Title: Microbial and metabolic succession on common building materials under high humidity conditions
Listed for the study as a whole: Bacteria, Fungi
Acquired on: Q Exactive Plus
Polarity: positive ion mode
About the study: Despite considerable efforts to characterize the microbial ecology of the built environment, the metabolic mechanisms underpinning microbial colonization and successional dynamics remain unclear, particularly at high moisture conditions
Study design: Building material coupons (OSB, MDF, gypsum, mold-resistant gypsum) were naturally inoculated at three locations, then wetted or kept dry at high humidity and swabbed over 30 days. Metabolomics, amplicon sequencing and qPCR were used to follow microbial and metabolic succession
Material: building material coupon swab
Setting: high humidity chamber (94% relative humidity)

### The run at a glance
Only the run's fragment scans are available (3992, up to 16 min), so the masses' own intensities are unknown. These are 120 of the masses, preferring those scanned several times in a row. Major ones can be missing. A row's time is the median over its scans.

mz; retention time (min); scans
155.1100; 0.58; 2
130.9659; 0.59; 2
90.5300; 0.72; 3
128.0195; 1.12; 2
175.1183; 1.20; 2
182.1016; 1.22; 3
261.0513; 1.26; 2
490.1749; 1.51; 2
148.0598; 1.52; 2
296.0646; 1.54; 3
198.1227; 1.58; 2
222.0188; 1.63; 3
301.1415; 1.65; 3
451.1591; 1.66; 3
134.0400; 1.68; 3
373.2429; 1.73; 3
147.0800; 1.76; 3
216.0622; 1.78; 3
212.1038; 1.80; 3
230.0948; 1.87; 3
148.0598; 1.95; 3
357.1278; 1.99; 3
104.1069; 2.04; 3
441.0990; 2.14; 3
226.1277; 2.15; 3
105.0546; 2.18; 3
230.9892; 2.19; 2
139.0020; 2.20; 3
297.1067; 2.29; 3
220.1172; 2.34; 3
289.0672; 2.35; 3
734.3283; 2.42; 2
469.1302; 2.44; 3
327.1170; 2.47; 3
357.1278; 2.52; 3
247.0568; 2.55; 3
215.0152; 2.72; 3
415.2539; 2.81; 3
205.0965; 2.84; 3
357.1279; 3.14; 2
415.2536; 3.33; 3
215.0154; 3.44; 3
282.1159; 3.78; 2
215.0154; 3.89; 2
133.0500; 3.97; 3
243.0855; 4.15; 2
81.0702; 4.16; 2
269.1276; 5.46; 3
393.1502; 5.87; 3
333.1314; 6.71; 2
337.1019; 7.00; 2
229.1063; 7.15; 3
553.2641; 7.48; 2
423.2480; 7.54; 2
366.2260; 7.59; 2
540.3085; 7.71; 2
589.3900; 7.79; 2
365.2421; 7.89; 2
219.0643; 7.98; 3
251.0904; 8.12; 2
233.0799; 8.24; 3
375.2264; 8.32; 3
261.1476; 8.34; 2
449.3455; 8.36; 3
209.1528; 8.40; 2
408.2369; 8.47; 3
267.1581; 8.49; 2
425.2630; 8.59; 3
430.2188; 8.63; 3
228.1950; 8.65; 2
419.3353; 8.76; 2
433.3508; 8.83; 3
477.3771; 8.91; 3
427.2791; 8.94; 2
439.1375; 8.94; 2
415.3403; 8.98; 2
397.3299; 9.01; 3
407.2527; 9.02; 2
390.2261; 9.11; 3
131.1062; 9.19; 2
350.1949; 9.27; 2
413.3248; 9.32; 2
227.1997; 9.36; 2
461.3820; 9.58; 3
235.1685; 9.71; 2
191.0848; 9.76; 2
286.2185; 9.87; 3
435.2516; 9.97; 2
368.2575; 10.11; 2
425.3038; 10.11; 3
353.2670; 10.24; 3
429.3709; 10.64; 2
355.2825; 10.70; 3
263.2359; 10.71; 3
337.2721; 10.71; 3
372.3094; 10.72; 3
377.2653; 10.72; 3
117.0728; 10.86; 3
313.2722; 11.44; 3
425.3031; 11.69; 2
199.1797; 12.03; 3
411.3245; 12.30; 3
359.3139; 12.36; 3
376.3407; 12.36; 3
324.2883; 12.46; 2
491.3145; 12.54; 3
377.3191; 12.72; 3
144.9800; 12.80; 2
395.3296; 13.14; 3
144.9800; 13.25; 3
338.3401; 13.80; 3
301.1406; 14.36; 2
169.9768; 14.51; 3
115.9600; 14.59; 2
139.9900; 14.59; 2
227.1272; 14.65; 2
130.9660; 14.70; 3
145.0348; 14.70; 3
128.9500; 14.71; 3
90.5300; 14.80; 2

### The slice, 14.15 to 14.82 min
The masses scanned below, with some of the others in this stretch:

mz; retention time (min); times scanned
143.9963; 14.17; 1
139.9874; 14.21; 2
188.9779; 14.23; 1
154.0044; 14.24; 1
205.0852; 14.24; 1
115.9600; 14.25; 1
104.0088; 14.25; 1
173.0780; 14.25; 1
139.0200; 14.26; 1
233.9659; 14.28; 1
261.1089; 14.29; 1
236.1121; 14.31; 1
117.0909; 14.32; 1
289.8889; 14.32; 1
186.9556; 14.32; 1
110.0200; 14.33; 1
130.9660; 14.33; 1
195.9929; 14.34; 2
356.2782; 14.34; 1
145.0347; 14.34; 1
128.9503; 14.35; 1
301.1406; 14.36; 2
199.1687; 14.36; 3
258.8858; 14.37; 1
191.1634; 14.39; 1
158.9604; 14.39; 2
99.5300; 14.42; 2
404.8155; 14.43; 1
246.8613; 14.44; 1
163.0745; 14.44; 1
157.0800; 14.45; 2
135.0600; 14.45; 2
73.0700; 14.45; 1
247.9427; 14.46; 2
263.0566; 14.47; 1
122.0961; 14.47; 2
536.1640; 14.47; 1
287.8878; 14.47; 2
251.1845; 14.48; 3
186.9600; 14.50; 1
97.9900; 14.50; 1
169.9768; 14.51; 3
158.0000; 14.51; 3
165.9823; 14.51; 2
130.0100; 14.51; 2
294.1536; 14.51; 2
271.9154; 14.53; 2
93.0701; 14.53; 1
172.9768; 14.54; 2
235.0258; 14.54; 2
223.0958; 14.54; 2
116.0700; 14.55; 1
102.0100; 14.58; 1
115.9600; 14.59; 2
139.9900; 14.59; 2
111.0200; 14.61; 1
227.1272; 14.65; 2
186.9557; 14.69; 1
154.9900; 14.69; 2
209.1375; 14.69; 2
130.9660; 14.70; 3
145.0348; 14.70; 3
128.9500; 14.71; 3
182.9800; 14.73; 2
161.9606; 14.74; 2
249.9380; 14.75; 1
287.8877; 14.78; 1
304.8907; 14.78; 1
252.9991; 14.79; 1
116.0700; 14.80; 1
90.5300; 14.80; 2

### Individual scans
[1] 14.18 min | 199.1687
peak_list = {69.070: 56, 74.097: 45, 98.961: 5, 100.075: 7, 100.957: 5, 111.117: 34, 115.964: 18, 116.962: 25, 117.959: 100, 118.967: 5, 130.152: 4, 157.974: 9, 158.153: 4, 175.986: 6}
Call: Composition C12H23O2+; not identified further. Some main peaks are unassigned, so the spectrum may be mixed.

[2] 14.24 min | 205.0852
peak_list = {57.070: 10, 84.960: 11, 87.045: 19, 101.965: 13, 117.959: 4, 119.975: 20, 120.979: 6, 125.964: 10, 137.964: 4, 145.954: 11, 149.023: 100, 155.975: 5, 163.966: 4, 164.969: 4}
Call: Best ion formula, uncertain: C12H13O3+. Confidence 0.59.
Annotated peaks:
  57.070: C4H9+
  87.045: C4H7O2+
  149.023: C8H5O3+ (C4H8 lost)
Chance of each structure for C12H14O4 [M+H-H2O]+:
  Monobutyl phthalate, CCCCOC(=O)c1ccccc1C(=O)O 0.29
  not listed 0.71

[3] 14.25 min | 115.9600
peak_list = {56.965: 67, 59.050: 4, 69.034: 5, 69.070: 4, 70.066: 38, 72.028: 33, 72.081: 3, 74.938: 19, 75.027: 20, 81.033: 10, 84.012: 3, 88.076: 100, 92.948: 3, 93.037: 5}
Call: Unknown.

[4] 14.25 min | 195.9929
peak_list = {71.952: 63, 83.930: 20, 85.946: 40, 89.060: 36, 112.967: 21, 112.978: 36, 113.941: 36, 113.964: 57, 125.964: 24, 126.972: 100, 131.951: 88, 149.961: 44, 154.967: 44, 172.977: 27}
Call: Likely inorganic or metal-containing ion. Confidence 0.80.

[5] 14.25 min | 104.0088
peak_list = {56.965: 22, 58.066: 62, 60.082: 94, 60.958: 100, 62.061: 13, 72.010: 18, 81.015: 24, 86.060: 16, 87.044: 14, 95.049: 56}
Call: No annotation.

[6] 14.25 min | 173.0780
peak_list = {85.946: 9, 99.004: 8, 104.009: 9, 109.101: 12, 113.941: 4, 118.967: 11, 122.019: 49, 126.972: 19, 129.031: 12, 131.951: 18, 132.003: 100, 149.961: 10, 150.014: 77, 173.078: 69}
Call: Best ion formula, uncertain: C6H14NaO4+. Some main peaks are unassigned, so the spectrum may be mixed.

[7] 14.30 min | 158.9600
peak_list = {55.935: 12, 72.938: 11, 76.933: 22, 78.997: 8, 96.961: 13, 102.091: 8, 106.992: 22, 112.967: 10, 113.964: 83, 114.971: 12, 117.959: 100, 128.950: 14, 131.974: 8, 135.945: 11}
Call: Likely inorganic or metal-containing ion. Confidence 0.80.

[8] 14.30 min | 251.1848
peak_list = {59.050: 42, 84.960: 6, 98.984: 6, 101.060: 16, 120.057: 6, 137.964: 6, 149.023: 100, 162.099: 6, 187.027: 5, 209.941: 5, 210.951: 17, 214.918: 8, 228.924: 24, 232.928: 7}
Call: Low-mass fragments fit 59.050 C3H7O+.

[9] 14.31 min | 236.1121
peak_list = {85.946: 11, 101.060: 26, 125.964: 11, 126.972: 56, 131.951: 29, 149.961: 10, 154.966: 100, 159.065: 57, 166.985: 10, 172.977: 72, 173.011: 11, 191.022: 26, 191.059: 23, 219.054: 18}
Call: Composition C9H18NO6+; not identified further. A better scan would help confirm this. Some main peaks are unassigned, so the spectrum may be mixed.

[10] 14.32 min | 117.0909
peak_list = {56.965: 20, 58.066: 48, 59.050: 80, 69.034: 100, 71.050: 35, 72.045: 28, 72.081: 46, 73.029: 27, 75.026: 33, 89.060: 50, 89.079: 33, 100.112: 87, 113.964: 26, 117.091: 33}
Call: Composition C6H13O2+; not identified further.

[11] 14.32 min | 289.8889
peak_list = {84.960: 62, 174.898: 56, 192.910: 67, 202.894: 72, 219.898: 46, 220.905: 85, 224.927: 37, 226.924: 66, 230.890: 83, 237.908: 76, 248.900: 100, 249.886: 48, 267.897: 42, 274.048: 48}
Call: Likely inorganic or metal-containing ion. Confidence 0.80.

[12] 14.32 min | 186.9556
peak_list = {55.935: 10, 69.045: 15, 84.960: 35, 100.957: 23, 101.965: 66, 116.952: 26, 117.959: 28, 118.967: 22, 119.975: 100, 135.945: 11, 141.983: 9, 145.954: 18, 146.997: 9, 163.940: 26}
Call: Likely inorganic or metal-containing ion. Confidence 0.80.

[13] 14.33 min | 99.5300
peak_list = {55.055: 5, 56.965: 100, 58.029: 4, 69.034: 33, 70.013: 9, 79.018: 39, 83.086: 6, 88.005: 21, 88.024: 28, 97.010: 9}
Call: Not annotated.

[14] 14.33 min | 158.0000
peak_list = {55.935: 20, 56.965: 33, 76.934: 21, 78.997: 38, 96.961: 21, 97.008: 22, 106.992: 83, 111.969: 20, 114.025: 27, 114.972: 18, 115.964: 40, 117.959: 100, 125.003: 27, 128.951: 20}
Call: Likely inorganic or metal-containing ion. A better scan would help confirm this. Confidence 0.78.

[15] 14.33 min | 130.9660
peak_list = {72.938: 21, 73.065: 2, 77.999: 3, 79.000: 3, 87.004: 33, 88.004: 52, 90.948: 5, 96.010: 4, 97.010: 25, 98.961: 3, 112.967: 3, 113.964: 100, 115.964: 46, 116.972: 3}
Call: Reads as iron adduct ion (FeC2H5NO2+). A better scan would help confirm this. Confidence 0.95.

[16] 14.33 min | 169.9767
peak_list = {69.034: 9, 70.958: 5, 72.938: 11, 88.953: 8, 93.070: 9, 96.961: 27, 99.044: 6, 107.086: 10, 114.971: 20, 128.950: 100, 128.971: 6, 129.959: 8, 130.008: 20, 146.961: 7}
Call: Reads as iron adduct ion (FeC4H6N2O2+). Confidence 0.97.

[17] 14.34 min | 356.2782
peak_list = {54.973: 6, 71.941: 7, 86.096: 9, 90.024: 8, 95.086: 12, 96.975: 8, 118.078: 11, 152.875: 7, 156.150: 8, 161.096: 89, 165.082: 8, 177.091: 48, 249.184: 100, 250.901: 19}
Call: Best ion formula, uncertain: C20H38NO4+. A better scan would help confirm this. Confidence 0.76.
Annotated peaks:
  95.086: C7H11+
  118.078: C9H10+•
  161.096: C11H13O+
  177.091: C11H13O2+

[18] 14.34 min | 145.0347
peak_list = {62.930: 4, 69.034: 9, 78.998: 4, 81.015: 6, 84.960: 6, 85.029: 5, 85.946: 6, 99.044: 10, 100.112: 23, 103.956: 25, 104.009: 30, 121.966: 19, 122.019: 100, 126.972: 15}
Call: Unassigned.

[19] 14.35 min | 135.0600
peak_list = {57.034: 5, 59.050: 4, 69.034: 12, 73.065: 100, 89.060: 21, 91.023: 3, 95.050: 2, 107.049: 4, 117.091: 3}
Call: Low-mass fragments fit 73.065 C4H9O+.

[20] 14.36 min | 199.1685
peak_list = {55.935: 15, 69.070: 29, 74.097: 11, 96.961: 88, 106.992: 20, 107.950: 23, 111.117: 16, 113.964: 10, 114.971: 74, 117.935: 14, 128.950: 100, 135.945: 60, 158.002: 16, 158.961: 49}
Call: Best ion formula, uncertain: C12H23O2+. Some main peaks are unassigned, so the spectrum may be mixed.

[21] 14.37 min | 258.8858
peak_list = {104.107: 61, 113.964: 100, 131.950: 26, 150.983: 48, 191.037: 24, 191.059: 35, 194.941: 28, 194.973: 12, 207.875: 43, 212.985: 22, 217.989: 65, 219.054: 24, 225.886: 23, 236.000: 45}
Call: Likely inorganic or metal-containing ion. Confidence 0.80.

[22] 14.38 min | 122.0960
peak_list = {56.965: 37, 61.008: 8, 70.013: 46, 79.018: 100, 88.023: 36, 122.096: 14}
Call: Composition C8H12N+; not identified further. A better scan would help confirm this. Some main peaks are unassigned, so the spectrum may be mixed.

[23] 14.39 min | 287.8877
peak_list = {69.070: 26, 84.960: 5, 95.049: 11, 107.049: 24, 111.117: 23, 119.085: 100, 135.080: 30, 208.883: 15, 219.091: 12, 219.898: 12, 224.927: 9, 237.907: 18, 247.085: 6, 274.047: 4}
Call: Low-mass fragments fit 69.070 C5H9+.

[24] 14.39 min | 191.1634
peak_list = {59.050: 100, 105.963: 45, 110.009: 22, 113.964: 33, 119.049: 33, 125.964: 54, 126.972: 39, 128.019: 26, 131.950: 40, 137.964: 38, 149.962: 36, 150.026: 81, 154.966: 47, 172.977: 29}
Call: Composition C10H23O3+; not identified further. A better scan would help confirm this. Some main peaks are unassigned, so the spectrum may be mixed.

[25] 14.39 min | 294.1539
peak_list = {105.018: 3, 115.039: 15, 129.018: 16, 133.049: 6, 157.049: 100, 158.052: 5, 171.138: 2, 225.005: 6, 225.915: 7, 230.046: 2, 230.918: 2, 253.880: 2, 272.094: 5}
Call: [M+NH4]+ of C12H20O7, probably Triethyl citrate, CCOC(=O)CC(O)(CC(=O)OCC)C(=O)OCC. Confidence 0.86.
Annotated peaks:
  115.039: C5H7O3+
  129.018: C5H5O4+
  133.049: C5H9O4+
  157.049: C7H9O4+
Chance of each structure for C12H20O7 [M+NH4]+:
  Triethyl citrate, CCOC(=O)CC(O)(CC(=O)OCC)C(=O)OCC 0.86
  not listed 0.14

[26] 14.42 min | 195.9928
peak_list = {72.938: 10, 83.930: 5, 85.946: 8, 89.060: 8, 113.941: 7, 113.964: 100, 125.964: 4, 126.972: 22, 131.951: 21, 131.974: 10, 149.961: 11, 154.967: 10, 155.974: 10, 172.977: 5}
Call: Likely inorganic or metal-containing ion. Confidence 0.80.

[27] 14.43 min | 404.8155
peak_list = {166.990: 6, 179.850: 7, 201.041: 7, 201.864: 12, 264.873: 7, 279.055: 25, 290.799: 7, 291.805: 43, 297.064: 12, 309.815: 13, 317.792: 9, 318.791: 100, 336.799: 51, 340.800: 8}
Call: Likely inorganic or metal-containing ion. Confidence 0.80.

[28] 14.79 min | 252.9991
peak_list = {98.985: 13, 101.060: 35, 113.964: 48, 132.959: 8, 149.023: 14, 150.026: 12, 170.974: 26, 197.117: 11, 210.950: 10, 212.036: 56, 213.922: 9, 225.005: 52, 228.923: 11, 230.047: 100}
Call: Precursor loses CO to 225.005.

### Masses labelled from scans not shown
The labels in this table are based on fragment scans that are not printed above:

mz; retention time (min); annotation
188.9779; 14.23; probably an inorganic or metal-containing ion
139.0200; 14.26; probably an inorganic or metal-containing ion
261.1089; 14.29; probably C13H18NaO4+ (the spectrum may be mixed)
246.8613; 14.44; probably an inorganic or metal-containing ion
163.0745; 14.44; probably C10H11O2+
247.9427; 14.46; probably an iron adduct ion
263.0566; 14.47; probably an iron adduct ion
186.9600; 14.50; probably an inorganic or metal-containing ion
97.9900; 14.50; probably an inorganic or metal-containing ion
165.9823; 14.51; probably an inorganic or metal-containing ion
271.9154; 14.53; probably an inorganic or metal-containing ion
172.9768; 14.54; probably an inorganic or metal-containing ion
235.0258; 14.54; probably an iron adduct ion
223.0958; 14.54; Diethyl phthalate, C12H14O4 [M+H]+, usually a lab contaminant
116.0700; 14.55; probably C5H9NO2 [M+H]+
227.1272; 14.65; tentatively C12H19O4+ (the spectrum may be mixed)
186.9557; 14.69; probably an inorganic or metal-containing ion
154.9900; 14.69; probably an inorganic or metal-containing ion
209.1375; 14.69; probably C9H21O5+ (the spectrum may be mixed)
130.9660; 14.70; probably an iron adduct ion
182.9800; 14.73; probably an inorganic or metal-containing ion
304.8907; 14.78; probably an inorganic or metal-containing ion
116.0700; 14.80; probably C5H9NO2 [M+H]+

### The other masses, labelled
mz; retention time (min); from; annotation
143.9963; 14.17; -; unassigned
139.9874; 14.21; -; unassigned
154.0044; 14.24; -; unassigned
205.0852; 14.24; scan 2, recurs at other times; tentatively C12H13O3+ (perhaps background, or a peak's tail)
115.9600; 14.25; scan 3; unassigned
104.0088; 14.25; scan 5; unassigned
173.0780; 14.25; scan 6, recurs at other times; tentatively C6H14NaO4+ (the spectrum may be mixed) (perhaps background, or a peak's tail)
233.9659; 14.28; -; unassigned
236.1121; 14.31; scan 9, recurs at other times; probably C9H18NO6+ (the spectrum may be mixed) (perhaps background, or a peak's tail)
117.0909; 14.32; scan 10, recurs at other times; probably C6H13O2+ (perhaps background, or a peak's tail)
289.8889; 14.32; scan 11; probably an inorganic or metal-containing ion
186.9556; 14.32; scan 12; probably an inorganic or metal-containing ion
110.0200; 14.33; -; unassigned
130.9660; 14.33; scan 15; probably an iron adduct ion
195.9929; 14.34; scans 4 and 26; probably an inorganic or metal-containing ion
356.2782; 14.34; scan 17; tentatively C20H38NO4+
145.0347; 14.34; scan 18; unassigned
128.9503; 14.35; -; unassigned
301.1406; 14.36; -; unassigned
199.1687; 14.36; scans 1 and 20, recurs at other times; probably C12H23O2+ (the spectrum may be mixed) (perhaps background, or a peak's tail)
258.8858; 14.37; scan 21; probably an inorganic or metal-containing ion
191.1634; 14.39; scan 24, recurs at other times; probably C10H23O3+ (the spectrum may be mixed) (perhaps background, or a peak's tail)
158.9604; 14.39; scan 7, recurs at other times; probably an inorganic or metal-containing ion (perhaps background, or a peak's tail)
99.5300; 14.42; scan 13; unassigned
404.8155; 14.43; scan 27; probably an inorganic or metal-containing ion
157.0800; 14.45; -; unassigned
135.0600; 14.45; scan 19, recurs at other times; unassigned (perhaps background, or a peak's tail)
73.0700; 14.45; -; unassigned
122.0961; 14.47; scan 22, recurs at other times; probably C8H12N+ (the spectrum may be mixed) (perhaps background, or a peak's tail)
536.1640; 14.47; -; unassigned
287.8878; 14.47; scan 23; unassigned
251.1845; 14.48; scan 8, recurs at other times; unassigned (perhaps background, or a peak's tail)
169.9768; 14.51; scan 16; probably an iron adduct ion
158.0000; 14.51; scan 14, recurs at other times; probably an inorganic or metal-containing ion (perhaps background, or a peak's tail)
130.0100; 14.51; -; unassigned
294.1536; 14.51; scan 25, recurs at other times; likely Triethyl citrate, C12H20O7 [M+NH4]+, usually a lab contaminant (perhaps background, or a peak's tail)
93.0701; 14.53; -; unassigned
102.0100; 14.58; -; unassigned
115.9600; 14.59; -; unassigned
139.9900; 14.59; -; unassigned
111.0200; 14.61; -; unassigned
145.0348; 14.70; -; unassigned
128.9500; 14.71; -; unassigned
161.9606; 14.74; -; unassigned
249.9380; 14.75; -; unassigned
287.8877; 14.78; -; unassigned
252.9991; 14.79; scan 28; unassigned
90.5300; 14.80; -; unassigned